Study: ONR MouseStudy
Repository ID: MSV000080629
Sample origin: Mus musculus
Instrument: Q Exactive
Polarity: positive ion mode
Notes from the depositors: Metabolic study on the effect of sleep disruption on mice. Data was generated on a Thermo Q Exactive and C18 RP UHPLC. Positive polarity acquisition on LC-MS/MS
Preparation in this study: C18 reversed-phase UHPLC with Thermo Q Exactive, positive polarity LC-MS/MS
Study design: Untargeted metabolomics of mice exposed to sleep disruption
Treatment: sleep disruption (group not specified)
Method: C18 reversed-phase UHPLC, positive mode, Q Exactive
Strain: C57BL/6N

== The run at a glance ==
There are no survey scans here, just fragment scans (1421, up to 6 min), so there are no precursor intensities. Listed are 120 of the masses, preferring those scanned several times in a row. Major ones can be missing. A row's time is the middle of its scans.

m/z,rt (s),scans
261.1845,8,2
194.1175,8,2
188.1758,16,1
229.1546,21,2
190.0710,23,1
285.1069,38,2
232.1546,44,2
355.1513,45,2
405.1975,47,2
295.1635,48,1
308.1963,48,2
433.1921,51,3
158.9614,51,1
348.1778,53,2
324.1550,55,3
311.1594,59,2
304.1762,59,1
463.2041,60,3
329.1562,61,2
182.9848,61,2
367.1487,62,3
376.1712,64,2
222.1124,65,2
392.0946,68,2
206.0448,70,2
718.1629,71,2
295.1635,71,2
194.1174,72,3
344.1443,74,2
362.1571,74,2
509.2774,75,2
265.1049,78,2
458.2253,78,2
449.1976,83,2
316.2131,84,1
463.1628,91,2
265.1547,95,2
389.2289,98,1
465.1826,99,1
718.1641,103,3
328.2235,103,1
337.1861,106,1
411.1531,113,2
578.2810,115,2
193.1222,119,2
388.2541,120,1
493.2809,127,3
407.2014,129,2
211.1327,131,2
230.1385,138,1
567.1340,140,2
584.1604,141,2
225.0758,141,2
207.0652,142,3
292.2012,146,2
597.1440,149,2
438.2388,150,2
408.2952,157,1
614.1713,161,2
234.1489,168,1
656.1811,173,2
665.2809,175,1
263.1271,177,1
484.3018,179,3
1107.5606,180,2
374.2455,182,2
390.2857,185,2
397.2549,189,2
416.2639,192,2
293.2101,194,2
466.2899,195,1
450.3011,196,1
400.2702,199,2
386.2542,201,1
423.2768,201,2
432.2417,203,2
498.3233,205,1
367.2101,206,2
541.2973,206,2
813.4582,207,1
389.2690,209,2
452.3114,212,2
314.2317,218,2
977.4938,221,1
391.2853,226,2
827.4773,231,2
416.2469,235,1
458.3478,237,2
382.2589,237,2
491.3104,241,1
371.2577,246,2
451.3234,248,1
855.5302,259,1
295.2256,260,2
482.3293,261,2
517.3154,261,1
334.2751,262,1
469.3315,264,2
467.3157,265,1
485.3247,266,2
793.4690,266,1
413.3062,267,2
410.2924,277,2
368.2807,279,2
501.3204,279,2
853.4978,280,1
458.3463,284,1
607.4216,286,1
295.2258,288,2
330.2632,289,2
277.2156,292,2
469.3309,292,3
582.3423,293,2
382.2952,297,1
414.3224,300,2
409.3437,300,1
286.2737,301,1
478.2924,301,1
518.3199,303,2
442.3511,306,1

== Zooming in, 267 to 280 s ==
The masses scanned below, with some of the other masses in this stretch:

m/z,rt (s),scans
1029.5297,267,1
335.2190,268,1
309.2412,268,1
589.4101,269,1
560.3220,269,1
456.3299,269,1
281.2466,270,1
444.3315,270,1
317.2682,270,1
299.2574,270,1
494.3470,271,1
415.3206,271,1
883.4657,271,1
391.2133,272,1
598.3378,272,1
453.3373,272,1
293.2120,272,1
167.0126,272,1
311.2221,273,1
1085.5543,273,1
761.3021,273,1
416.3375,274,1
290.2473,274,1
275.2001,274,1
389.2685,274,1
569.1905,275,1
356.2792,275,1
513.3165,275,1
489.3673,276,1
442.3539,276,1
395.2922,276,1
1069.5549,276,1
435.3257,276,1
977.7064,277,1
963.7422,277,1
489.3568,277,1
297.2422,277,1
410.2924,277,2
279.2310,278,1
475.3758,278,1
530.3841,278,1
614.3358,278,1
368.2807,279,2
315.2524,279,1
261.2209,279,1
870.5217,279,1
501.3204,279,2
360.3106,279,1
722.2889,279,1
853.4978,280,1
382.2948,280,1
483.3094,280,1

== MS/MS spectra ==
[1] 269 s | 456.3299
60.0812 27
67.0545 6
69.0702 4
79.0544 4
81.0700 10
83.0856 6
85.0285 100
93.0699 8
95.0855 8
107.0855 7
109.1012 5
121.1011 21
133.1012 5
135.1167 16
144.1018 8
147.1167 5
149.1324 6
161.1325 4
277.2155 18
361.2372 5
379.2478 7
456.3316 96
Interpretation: Lipid: CAR 18:2;O2 (C25H45NO6, [M+H]+).
Fragment ions:
60.0812 = C3H10N+
67.0545 = C5H7+
69.0702 = C5H9+
81.0700 = C6H9+
83.0856 = C6H11+
85.0285 = C4H5O2+
93.0699 = C7H9+
95.0855 = C7H11+
107.0855 = C8H11+
109.1012 = C8H13+
121.1011 = C9H13+
133.1012 = C10H13+
135.1167 = C10H15+
144.1018 = C7H14NO2+
147.1167 = C11H15+
149.1324 = C11H17+
161.1325 = C12H17+
277.2155 = C18H29O2+
361.2372 = C22H33O4+
379.2478 = C22H35O5+
456.3316 = C25H46NO6+ (precursor)

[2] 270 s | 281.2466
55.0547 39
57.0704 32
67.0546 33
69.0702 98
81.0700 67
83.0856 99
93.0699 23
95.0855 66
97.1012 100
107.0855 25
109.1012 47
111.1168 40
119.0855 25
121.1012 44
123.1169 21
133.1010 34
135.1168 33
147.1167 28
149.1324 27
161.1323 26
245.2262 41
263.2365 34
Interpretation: Composition C18H33O2+; not identified further. Confidence 1.00.
Fragment ions:
55.0547 = C4H7+
57.0704 = C4H9+
67.0546 = C5H7+
69.0702 = C5H9+
81.0700 = C6H9+
83.0856 = C6H11+
93.0699 = C7H9+
95.0855 = C7H11+
97.1012 = C7H13+
107.0855 = C8H11+
109.1012 = C8H13+
111.1168 = C8H15+
119.0855 = C9H11+
121.1012 = C9H13+
123.1169 = C9H15+
133.1010 = C10H13+
135.1168 = C10H15+
147.1167 = C11H15+
149.1324 = C11H17+
245.2262 = C18H29+
263.2365 = C18H31O+

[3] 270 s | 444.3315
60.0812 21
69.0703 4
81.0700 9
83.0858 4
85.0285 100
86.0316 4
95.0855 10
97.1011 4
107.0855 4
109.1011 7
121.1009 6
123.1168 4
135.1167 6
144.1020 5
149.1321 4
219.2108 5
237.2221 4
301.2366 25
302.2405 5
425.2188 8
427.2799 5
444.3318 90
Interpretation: Fragments are those of a acylcarnitine. Mass fits CAR 17:1;O2, C24H45NO6, as [M+H]+. The places of the oxygens and of any double bond are not determined.
Fragment ions:
60.0812 = C3H10N+
81.0700 = C6H9+
83.0858 = C6H11+
85.0285 = C4H5O2+
95.0855 = C7H11+
97.1011 = C7H13+
109.1011 = C8H13+
121.1009 = C9H13+
135.1167 = C10H15+
144.1020 = C7H14NO2+
219.2108 = C16H27+
237.2221 = C16H29O+
301.2366 = C17H33O4+
444.3318 = C24H46NO6+ (precursor)

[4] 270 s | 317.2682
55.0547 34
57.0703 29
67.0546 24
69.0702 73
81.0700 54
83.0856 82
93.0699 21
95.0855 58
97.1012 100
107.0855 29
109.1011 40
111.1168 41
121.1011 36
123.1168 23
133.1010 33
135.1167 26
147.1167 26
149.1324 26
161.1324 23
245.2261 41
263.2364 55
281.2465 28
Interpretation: C18H37O4+; most likely C18H36O4 as [M+H]+. No structure assigned. Confidence 0.97. Likely class: Fatty Acyls.
Fragment ions:
55.0547 = C4H7+
57.0703 = C4H9+
67.0546 = C5H7+
69.0702 = C5H9+
81.0700 = C6H9+
83.0856 = C6H11+
93.0699 = C7H9+
95.0855 = C7H11+
97.1012 = C7H13+
107.0855 = C8H11+
109.1011 = C8H13+
111.1168 = C8H15+
121.1011 = C9H13+
123.1168 = C9H15+
133.1010 = C10H13+
135.1167 = C10H15+
147.1167 = C11H15+
149.1324 = C11H17+
161.1324 = C12H17+
245.2261 = C18H29+
263.2364 = C18H31O+
281.2465 = C18H33O2+

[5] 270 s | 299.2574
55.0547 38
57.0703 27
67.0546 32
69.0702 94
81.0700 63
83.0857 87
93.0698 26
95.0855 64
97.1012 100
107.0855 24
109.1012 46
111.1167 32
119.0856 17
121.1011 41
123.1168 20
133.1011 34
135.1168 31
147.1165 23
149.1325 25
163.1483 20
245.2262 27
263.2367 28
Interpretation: Appears at about the same time as scan 4, and the two masses fit one molecule, C18H36O4, as [M+H]+ there and [M+H-H2O]+ here. That would make the ion C18H35O3+.
Fragment ions:
55.0547 = C4H7+
57.0703 = C4H9+
67.0546 = C5H7+
69.0702 = C5H9+
81.0700 = C6H9+
83.0857 = C6H11+
93.0698 = C7H9+
95.0855 = C7H11+
97.1012 = C7H13+
107.0855 = C8H11+
109.1012 = C8H13+
111.1167 = C8H15+
119.0856 = C9H11+
121.1011 = C9H13+
123.1168 = C9H15+
133.1011 = C10H13+
135.1168 = C10H15+
147.1165 = C11H15+
149.1325 = C11H17+
163.1483 = C12H19+
245.2262 = C18H29+
263.2367 = C18H31O+

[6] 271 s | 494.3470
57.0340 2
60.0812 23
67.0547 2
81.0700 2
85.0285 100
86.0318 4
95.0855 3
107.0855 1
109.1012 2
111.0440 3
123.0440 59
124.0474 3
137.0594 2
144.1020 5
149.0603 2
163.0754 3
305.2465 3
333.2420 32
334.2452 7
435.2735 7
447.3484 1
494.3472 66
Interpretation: acylcarnitine; CAR 21:4;O2; C28H47NO6; [M+H]+. Only the carbons, unsaturation and extra oxygens of the chain are known.
Fragment ions:
60.0812 = C3H10N+
85.0285 = C4H5O2+
123.0440 = C7H7O2+
144.1020 = C7H14NO2+
333.2420 = C21H33O3+
435.2735 = C25H39O6+
494.3472 = C28H48NO6+ (precursor)

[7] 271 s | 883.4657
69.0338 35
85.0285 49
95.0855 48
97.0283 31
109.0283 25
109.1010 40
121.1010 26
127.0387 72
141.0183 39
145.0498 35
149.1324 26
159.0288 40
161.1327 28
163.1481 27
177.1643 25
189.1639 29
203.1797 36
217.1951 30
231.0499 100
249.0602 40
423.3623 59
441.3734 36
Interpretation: Composition C45H71O17+; not identified further. Confidence 0.95.
Fragment ions:
69.0338 = C4H5O+
85.0285 = C4H5O2+
95.0855 = C7H11+
97.0283 = C5H5O2+
109.0283 = C6H5O2+
109.1010 = C8H13+
121.1010 = C9H13+
127.0387 = C6H7O3+
141.0183 = C6H5O4+
145.0498 = C6H9O4+
149.1324 = C11H17+
159.0288 = C6H7O5+
161.1327 = C12H17+
163.1481 = C12H19+
177.1643 = C13H21+
189.1639 = C14H21+
203.1797 = C15H23+
217.1951 = C16H25+
231.0499 = C9H11O7+
249.0602 = C9H13O8+
423.3623 = C30H47O+
441.3734 = C30H49O2+

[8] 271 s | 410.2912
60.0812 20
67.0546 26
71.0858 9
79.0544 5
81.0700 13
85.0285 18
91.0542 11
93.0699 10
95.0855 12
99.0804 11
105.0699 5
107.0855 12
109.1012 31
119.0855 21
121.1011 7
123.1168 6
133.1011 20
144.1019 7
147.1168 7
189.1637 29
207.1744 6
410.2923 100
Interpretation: acylcarnitine; CAR 16:3;O; C23H39NO5; [M+H]+. Only the carbons, unsaturation and extra oxygens of the chain are known.
Fragment ions:
60.0812 = C3H10N+
67.0546 = C5H7+
71.0858 = C5H11+
79.0544 = C6H7+
81.0700 = C6H9+
85.0285 = C4H5O2+
91.0542 = C7H7+
93.0699 = C7H9+
95.0855 = C7H11+
99.0804 = C6H11O+
105.0699 = C8H9+
107.0855 = C8H11+
109.1012 = C8H13+
119.0855 = C9H11+
121.1011 = C9H13+
123.1168 = C9H15+
133.1011 = C10H13+
144.1019 = C7H14NO2+
147.1168 = C11H15+
189.1637 = C14H21+
207.1744 = C14H23O+
410.2923 = C23H40NO5+ (precursor)

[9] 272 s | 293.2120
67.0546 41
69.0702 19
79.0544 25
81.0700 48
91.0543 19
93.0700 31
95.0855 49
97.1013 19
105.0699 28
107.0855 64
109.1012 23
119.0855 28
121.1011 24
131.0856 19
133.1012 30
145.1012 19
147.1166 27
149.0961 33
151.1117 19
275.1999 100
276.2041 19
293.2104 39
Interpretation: Composition C18H29O3+; not identified further. Confidence 1.00.
Fragment ions:
67.0546 = C5H7+
69.0702 = C5H9+
79.0544 = C6H7+
81.0700 = C6H9+
91.0543 = C7H7+
93.0700 = C7H9+
95.0855 = C7H11+
97.1013 = C7H13+
105.0699 = C8H9+
107.0855 = C8H11+
109.1012 = C8H13+
119.0855 = C9H11+
121.1011 = C9H13+
131.0856 = C10H11+
133.1012 = C10H13+
145.1012 = C11H13+
147.1166 = C11H15+
149.0961 = C10H13O+
151.1117 = C10H15O+
275.1999 = C18H27O2+
293.2104 = C18H29O3+ (precursor)

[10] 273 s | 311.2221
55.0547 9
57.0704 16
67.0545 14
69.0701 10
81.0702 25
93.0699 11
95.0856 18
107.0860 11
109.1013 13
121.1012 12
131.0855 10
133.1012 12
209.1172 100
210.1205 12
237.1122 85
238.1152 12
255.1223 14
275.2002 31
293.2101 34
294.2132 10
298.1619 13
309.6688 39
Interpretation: Composition C18H31O4+; not identified further. Confidence 0.99.
Fragment ions:
55.0547 = C4H7+
57.0704 = C4H9+
67.0545 = C5H7+
69.0701 = C5H9+
81.0702 = C6H9+
93.0699 = C7H9+
95.0856 = C7H11+
107.0860 = C8H11+
109.1013 = C8H13+
121.1012 = C9H13+
131.0855 = C10H11+
133.1012 = C10H13+
209.1172 = C12H17O3+
275.2002 = C18H27O2+
293.2101 = C18H29O3+

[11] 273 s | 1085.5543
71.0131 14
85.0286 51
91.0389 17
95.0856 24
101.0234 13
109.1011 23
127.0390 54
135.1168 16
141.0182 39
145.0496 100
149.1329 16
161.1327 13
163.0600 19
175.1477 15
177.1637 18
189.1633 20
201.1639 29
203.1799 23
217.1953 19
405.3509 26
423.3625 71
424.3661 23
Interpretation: Composition C54H85O22+; not identified further. Confidence 0.98.
Fragment ions:
71.0131 = C3H3O2+
85.0286 = C4H5O2+
91.0389 = C3H7O3+
95.0856 = C7H11+
101.0234 = C4H5O3+
109.1011 = C8H13+
127.0390 = C6H7O3+
135.1168 = C10H15+
141.0182 = C6H5O4+
145.0496 = C6H9O4+
149.1329 = C11H17+
161.1327 = C12H17+
163.0600 = C6H11O5+
175.1477 = C13H19+
177.1637 = C13H21+
189.1633 = C14H21+
201.1639 = C15H21+
203.1799 = C15H23+
217.1953 = C16H25+
405.3509 = C30H45+
423.3625 = C30H47O+

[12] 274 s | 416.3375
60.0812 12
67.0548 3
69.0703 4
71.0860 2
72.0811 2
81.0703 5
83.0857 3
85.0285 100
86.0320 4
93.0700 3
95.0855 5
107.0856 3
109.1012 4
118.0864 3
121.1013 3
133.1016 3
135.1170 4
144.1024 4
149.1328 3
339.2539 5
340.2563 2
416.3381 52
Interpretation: acylcarnitine; CAR 16:0;O; C23H45NO5; [M+H]+. The places of the oxygens and of any double bond are not determined.
Fragment ions:
60.0812 = C3H10N+
81.0703 = C6H9+
85.0285 = C4H5O2+
95.0855 = C7H11+
109.1012 = C8H13+
339.2539 = C20H35O4+
416.3381 = C23H46NO5+ (precursor)

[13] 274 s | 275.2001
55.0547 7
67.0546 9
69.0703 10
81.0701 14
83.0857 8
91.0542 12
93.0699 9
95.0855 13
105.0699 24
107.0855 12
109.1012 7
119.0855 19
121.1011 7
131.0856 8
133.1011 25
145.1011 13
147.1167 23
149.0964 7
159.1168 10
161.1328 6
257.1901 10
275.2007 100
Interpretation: Composition C18H27O2+; not identified further. Confidence 1.00.
Fragment ions:
55.0547 = C4H7+
67.0546 = C5H7+
69.0703 = C5H9+
81.0701 = C6H9+
83.0857 = C6H11+
91.0542 = C7H7+
93.0699 = C7H9+
95.0855 = C7H11+
105.0699 = C8H9+
107.0855 = C8H11+
109.1012 = C8H13+
119.0855 = C9H11+
121.1011 = C9H13+
131.0856 = C10H11+
133.1011 = C10H13+
145.1011 = C11H13+
147.1167 = C11H15+
149.0964 = C10H13O+
159.1168 = C12H15+
161.1328 = C12H17+
257.1901 = C18H25O+
275.2007 = C18H27O2+ (precursor)

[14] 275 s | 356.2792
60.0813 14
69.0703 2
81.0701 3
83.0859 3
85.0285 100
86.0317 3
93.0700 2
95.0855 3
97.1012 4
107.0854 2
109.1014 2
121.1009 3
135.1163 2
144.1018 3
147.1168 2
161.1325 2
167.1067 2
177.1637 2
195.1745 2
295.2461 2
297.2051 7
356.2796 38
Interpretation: Lipid: CAR 13:1 (C20H37NO4, [M+H]+). Double-bond position and branching are not determined.
Fragment ions:
60.0813 = C3H10N+
85.0285 = C4H5O2+
297.2051 = C17H29O4+
356.2796 = C20H38NO4+ (precursor)

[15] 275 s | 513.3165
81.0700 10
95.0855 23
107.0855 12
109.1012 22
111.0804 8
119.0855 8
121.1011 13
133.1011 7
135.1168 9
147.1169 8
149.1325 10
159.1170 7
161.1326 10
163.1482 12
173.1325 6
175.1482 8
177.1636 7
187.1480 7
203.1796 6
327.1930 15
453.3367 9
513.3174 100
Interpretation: C29H46NaO6+; most likely C29H46O6 as [M+Na]+. No structure assigned. Confidence 0.92.
Fragment ions:
81.0700 = C6H9+
95.0855 = C7H11+
107.0855 = C8H11+
109.1012 = C8H13+
111.0804 = C7H11O+
119.0855 = C9H11+
121.1011 = C9H13+
133.1011 = C10H13+
135.1168 = C10H15+
147.1169 = C11H15+
149.1325 = C11H17+
159.1170 = C12H15+
161.1326 = C12H17+
163.1482 = C12H19+
173.1325 = C13H17+
175.1482 = C13H19+
177.1636 = C13H21+
187.1480 = C14H19+
203.1796 = C15H23+
327.1930 = C19H28NaO3+
513.3174 = C29H46NaO6+ (precursor)
Ranked candidates for C29H46O6 [M+Na]+:
C=C(C)C(CC(O)C(C)(O)C1CCC2C3=CC(=O)C4CC(O)C(O)CC4(C)C3CCC21C)C(C)O 0.11
other 0.89

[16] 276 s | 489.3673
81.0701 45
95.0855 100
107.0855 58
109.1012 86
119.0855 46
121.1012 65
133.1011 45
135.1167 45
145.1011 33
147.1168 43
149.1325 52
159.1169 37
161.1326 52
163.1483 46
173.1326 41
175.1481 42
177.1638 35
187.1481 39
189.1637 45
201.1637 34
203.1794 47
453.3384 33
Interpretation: Low-mass fragments fit 173.1326 C13H17+, 163.1483 C12H19+, 161.1326 C12H17+, 159.1169 C12H15+, 149.1325 C11H17+, 147.1168 C11H15+, 145.1011 C11H13+, 135.1167 C10H15+, 133.1011 C10H13+, 121.1012 C9H13+, 119.0855 C9H11+, 109.1012 C8H13+, 107.0855 C8H11+, 95.0855 C7H11+, 81.0701 C6H9+. Tentative formulas, best first: C29H49N2O4+, score 0.35. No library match.

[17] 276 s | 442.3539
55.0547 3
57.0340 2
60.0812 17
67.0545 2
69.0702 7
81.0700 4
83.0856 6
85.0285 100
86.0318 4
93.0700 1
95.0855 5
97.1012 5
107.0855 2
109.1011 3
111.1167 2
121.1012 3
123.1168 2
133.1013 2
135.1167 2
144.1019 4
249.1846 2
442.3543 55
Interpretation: [M+H]+ of CAR 18:1;O, C25H47NO5 (rule-based lipid annotation).
Fragment ions:
60.0812 = C3H10N+
69.0702 = C5H9+
83.0856 = C6H11+
85.0285 = C4H5O2+
95.0855 = C7H11+
97.1012 = C7H13+
144.1019 = C7H14NO2+
442.3543 = C25H48NO5+ (precursor)

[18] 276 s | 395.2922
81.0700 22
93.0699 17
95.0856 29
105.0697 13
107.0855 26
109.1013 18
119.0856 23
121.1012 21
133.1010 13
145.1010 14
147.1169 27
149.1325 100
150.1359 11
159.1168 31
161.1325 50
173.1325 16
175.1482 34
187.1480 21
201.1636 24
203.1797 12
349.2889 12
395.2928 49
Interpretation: Composition C27H39O2+; not identified further. Confidence 0.99.
Fragment ions:
81.0700 = C6H9+
93.0699 = C7H9+
95.0856 = C7H11+
105.0697 = C8H9+
107.0855 = C8H11+
109.1013 = C8H13+
119.0856 = C9H11+
121.1012 = C9H13+
133.1010 = C10H13+
145.1010 = C11H13+
147.1169 = C11H15+
149.1325 = C11H17+
159.1168 = C12H15+
161.1325 = C12H17+
173.1325 = C13H17+
175.1482 = C13H19+
187.1480 = C14H19+
201.1636 = C15H21+
203.1797 = C15H23+
349.2889 = C26H37+
395.2928 = C27H39O2+ (precursor)

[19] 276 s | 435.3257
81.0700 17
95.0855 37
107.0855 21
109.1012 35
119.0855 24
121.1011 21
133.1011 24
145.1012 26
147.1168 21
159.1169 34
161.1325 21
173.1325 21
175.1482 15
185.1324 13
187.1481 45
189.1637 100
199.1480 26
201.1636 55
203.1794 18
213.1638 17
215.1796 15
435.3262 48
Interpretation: Composition C30H43O2+; not identified further. Confidence 1.00.
Fragment ions:
81.0700 = C6H9+
95.0855 = C7H11+
107.0855 = C8H11+
109.1012 = C8H13+
119.0855 = C9H11+
121.1011 = C9H13+
133.1011 = C10H13+
145.1012 = C11H13+
147.1168 = C11H15+
159.1169 = C12H15+
161.1325 = C12H17+
173.1325 = C13H17+
175.1482 = C13H19+
185.1324 = C14H17+
187.1481 = C14H19+
189.1637 = C14H21+
199.1480 = C15H19+
201.1636 = C15H21+
203.1794 = C15H23+
213.1638 = C16H21+
215.1796 = C16H23+
435.3262 = C30H43O2+ (precursor)

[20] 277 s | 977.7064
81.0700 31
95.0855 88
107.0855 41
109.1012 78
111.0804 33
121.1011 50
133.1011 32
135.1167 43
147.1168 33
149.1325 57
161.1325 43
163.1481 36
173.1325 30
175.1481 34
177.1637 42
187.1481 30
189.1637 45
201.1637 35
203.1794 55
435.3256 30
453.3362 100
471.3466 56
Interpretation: Composition C60H97O10+; not identified further. Confidence 0.93.
Fragment ions:
81.0700 = C6H9+
95.0855 = C7H11+
107.0855 = C8H11+
109.1012 = C8H13+
111.0804 = C7H11O+
121.1011 = C9H13+
133.1011 = C10H13+
135.1167 = C10H15+
147.1168 = C11H15+
149.1325 = C11H17+
161.1325 = C12H17+
163.1481 = C12H19+
173.1325 = C13H17+
175.1481 = C13H19+
177.1637 = C13H21+
187.1481 = C14H19+
189.1637 = C14H21+
201.1637 = C15H21+
203.1794 = C15H23+
435.3256 = C30H43O2+
453.3362 = C30H45O3+
471.3466 = C30H47O4+

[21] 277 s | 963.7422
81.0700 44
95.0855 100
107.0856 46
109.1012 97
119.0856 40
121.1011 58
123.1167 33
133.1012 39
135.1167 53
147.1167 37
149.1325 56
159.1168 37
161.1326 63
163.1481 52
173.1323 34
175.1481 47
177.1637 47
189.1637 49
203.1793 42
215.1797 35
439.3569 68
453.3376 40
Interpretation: Low-mass fragments fit 173.1323 C13H17+, 163.1481 C12H19+, 161.1326 C12H17+, 159.1168 C12H15+, 149.1325 C11H17+, 147.1167 C11H15+, 135.1167 C10H15+, 133.1012 C10H13+, 123.1167 C9H15+, 121.1011 C9H13+, 119.0856 C9H11+, 109.1012 C8H13+, 107.0856 C8H11+, 95.0855 C7H11+, 81.0700 C6H9+. No confident formula. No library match.

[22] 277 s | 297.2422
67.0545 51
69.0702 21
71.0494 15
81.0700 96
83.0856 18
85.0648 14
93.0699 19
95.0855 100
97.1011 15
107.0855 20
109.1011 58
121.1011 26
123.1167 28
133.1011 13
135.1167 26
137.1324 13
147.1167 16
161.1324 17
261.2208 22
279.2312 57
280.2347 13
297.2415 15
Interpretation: Composition C18H33O3+; not identified further. Confidence 1.00.
Fragment ions:
67.0545 = C5H7+
69.0702 = C5H9+
71.0494 = C4H7O+
81.0700 = C6H9+
83.0856 = C6H11+
85.0648 = C5H9O+
93.0699 = C7H9+
95.0855 = C7H11+
97.1011 = C7H13+
107.0855 = C8H11+
109.1011 = C8H13+
121.1011 = C9H13+
123.1167 = C9H15+
133.1011 = C10H13+
135.1167 = C10H15+
137.1324 = C10H17+
147.1167 = C11H15+
161.1324 = C12H17+
261.2208 = C18H29O+
279.2312 = C18H31O2+
297.2415 = C18H33O3+ (precursor)

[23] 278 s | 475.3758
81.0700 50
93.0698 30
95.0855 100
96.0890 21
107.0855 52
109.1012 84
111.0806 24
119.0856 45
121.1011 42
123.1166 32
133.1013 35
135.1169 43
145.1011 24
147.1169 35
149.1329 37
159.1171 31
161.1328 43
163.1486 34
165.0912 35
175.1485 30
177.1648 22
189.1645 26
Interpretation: Composition C30H51O4+; not identified further. Confidence 1.00. Likely class: Prenol lipids.
Fragment ions:
81.0700 = C6H9+
93.0698 = C7H9+
95.0855 = C7H11+
107.0855 = C8H11+
109.1012 = C8H13+
111.0806 = C7H11O+
119.0856 = C9H11+
121.1011 = C9H13+
123.1166 = C9H15+
133.1013 = C10H13+
135.1169 = C10H15+
145.1011 = C11H13+
147.1169 = C11H15+
149.1329 = C11H17+
159.1171 = C12H15+
161.1328 = C12H17+
163.1486 = C12H19+
165.0912 = C10H13O2+
175.1485 = C13H19+
189.1645 = C14H21+

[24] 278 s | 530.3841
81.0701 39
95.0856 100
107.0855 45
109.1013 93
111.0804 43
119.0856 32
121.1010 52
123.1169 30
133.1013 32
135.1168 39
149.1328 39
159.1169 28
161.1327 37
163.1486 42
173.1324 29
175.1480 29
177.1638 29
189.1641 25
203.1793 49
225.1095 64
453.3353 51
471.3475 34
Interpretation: Composition C32H52NO5+; not identified further. This ion alone may not settle the call. Confidence 0.98.
Fragment ions:
81.0701 = C6H9+
95.0856 = C7H11+
107.0855 = C8H11+
109.1013 = C8H13+
111.0804 = C7H11O+
119.0856 = C9H11+
121.1010 = C9H13+
123.1169 = C9H15+
133.1013 = C10H13+
135.1168 = C10H15+
149.1328 = C11H17+
159.1169 = C12H15+
161.1327 = C12H17+
163.1486 = C12H19+
173.1324 = C13H17+
175.1480 = C13H19+
177.1638 = C13H21+
189.1641 = C14H21+
203.1793 = C15H23+
453.3353 = C30H45O3+
471.3475 = C30H47O4+

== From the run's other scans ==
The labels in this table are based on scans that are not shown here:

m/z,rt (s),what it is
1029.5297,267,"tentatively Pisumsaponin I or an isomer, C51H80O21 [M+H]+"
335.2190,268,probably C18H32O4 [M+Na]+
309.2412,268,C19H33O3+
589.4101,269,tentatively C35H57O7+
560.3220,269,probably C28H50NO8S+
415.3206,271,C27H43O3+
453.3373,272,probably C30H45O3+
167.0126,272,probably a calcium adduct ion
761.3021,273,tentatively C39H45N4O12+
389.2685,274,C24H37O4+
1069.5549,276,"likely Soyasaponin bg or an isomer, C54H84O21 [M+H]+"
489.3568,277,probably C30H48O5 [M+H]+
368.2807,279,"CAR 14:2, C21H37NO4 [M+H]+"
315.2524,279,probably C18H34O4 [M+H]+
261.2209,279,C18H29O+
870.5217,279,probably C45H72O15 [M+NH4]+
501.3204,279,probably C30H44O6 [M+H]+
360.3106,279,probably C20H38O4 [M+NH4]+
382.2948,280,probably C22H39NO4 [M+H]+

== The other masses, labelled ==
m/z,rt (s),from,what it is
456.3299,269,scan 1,"CAR 18:2;O2, C25H45NO6 [M+H]+"
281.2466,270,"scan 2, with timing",probably [M+H-2H2O]+ of the molecule that gives 317.2682 (C18H36O4)
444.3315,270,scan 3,"CAR 17:1;O2, C24H45NO6 [M+H]+"
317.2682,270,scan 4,probably C18H36O4 [M+H]+
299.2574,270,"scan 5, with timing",probably [M+H-H2O]+ of the molecule that gives 317.2682 (C18H36O4)
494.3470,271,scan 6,"CAR 21:4;O2, C28H47NO6 [M+H]+"
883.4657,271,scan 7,C45H71O17+
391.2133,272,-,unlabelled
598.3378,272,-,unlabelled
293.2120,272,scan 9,C18H29O3+
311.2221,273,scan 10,C18H31O4+
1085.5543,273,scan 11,C54H85O22+
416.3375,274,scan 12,"CAR 16:0;O, C23H45NO5 [M+H]+"
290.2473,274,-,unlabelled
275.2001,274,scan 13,C18H27O2+
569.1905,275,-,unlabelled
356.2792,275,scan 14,"CAR 13:1, C20H37NO4 [M+H]+"
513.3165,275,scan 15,probably C29H46O6 [M+Na]+
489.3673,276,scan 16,unlabelled
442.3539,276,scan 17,"CAR 18:1;O, C25H47NO5 [M+H]+"
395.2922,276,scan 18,C27H39O2+
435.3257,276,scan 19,C30H43O2+
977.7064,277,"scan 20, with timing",probably [2M+H]+ of the molecule that gives 489.3568 (C30H48O5)
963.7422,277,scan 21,unlabelled
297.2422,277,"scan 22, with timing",probably [M+H-H2O]+ of the molecule that gives 315.2524 (C18H34O4)
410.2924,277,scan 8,"CAR 16:3;O, C23H39NO5 [M+H]+"
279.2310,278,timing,probably [M+H-2H2O]+ of the molecule that gives 315.2524 (C18H34O4)
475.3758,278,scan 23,C30H51O4+
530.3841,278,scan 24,probably C32H52NO5+
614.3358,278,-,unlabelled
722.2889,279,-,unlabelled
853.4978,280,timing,probably [M+H]+ of the molecule that gives 870.5217 (C45H72O15)
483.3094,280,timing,probably [M+H-H2O]+ of the molecule that gives 501.3204 (C30H44O6)

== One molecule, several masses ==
- At 270 s, 3 masses probably come from one molecule, C18H36O4: 317.2682 [M+H]+, 299.2574 [M+H-H2O]+ and 281.2466 [M+H-2H2O]+.
- At 277 s, 2 masses probably come from one molecule, C30H48O5: 489.3568 [M+H]+ and 977.7064 [2M+H]+.
- At 279 s, 3 masses probably come from one molecule, C18H34O4: 315.2524 [M+H]+, 297.2422 [M+H-H2O]+ and 279.2310 [M+H-2H2O]+.
- At 279 s, 2 masses probably come from one molecule, C45H72O15: 870.5217 [M+NH4]+ and 853.4978 [M+H]+.
- At 279 s, 2 masses probably come from one molecule, C30H44O6: 501.3204 [M+H]+ and 483.3094 [M+H-H2O]+.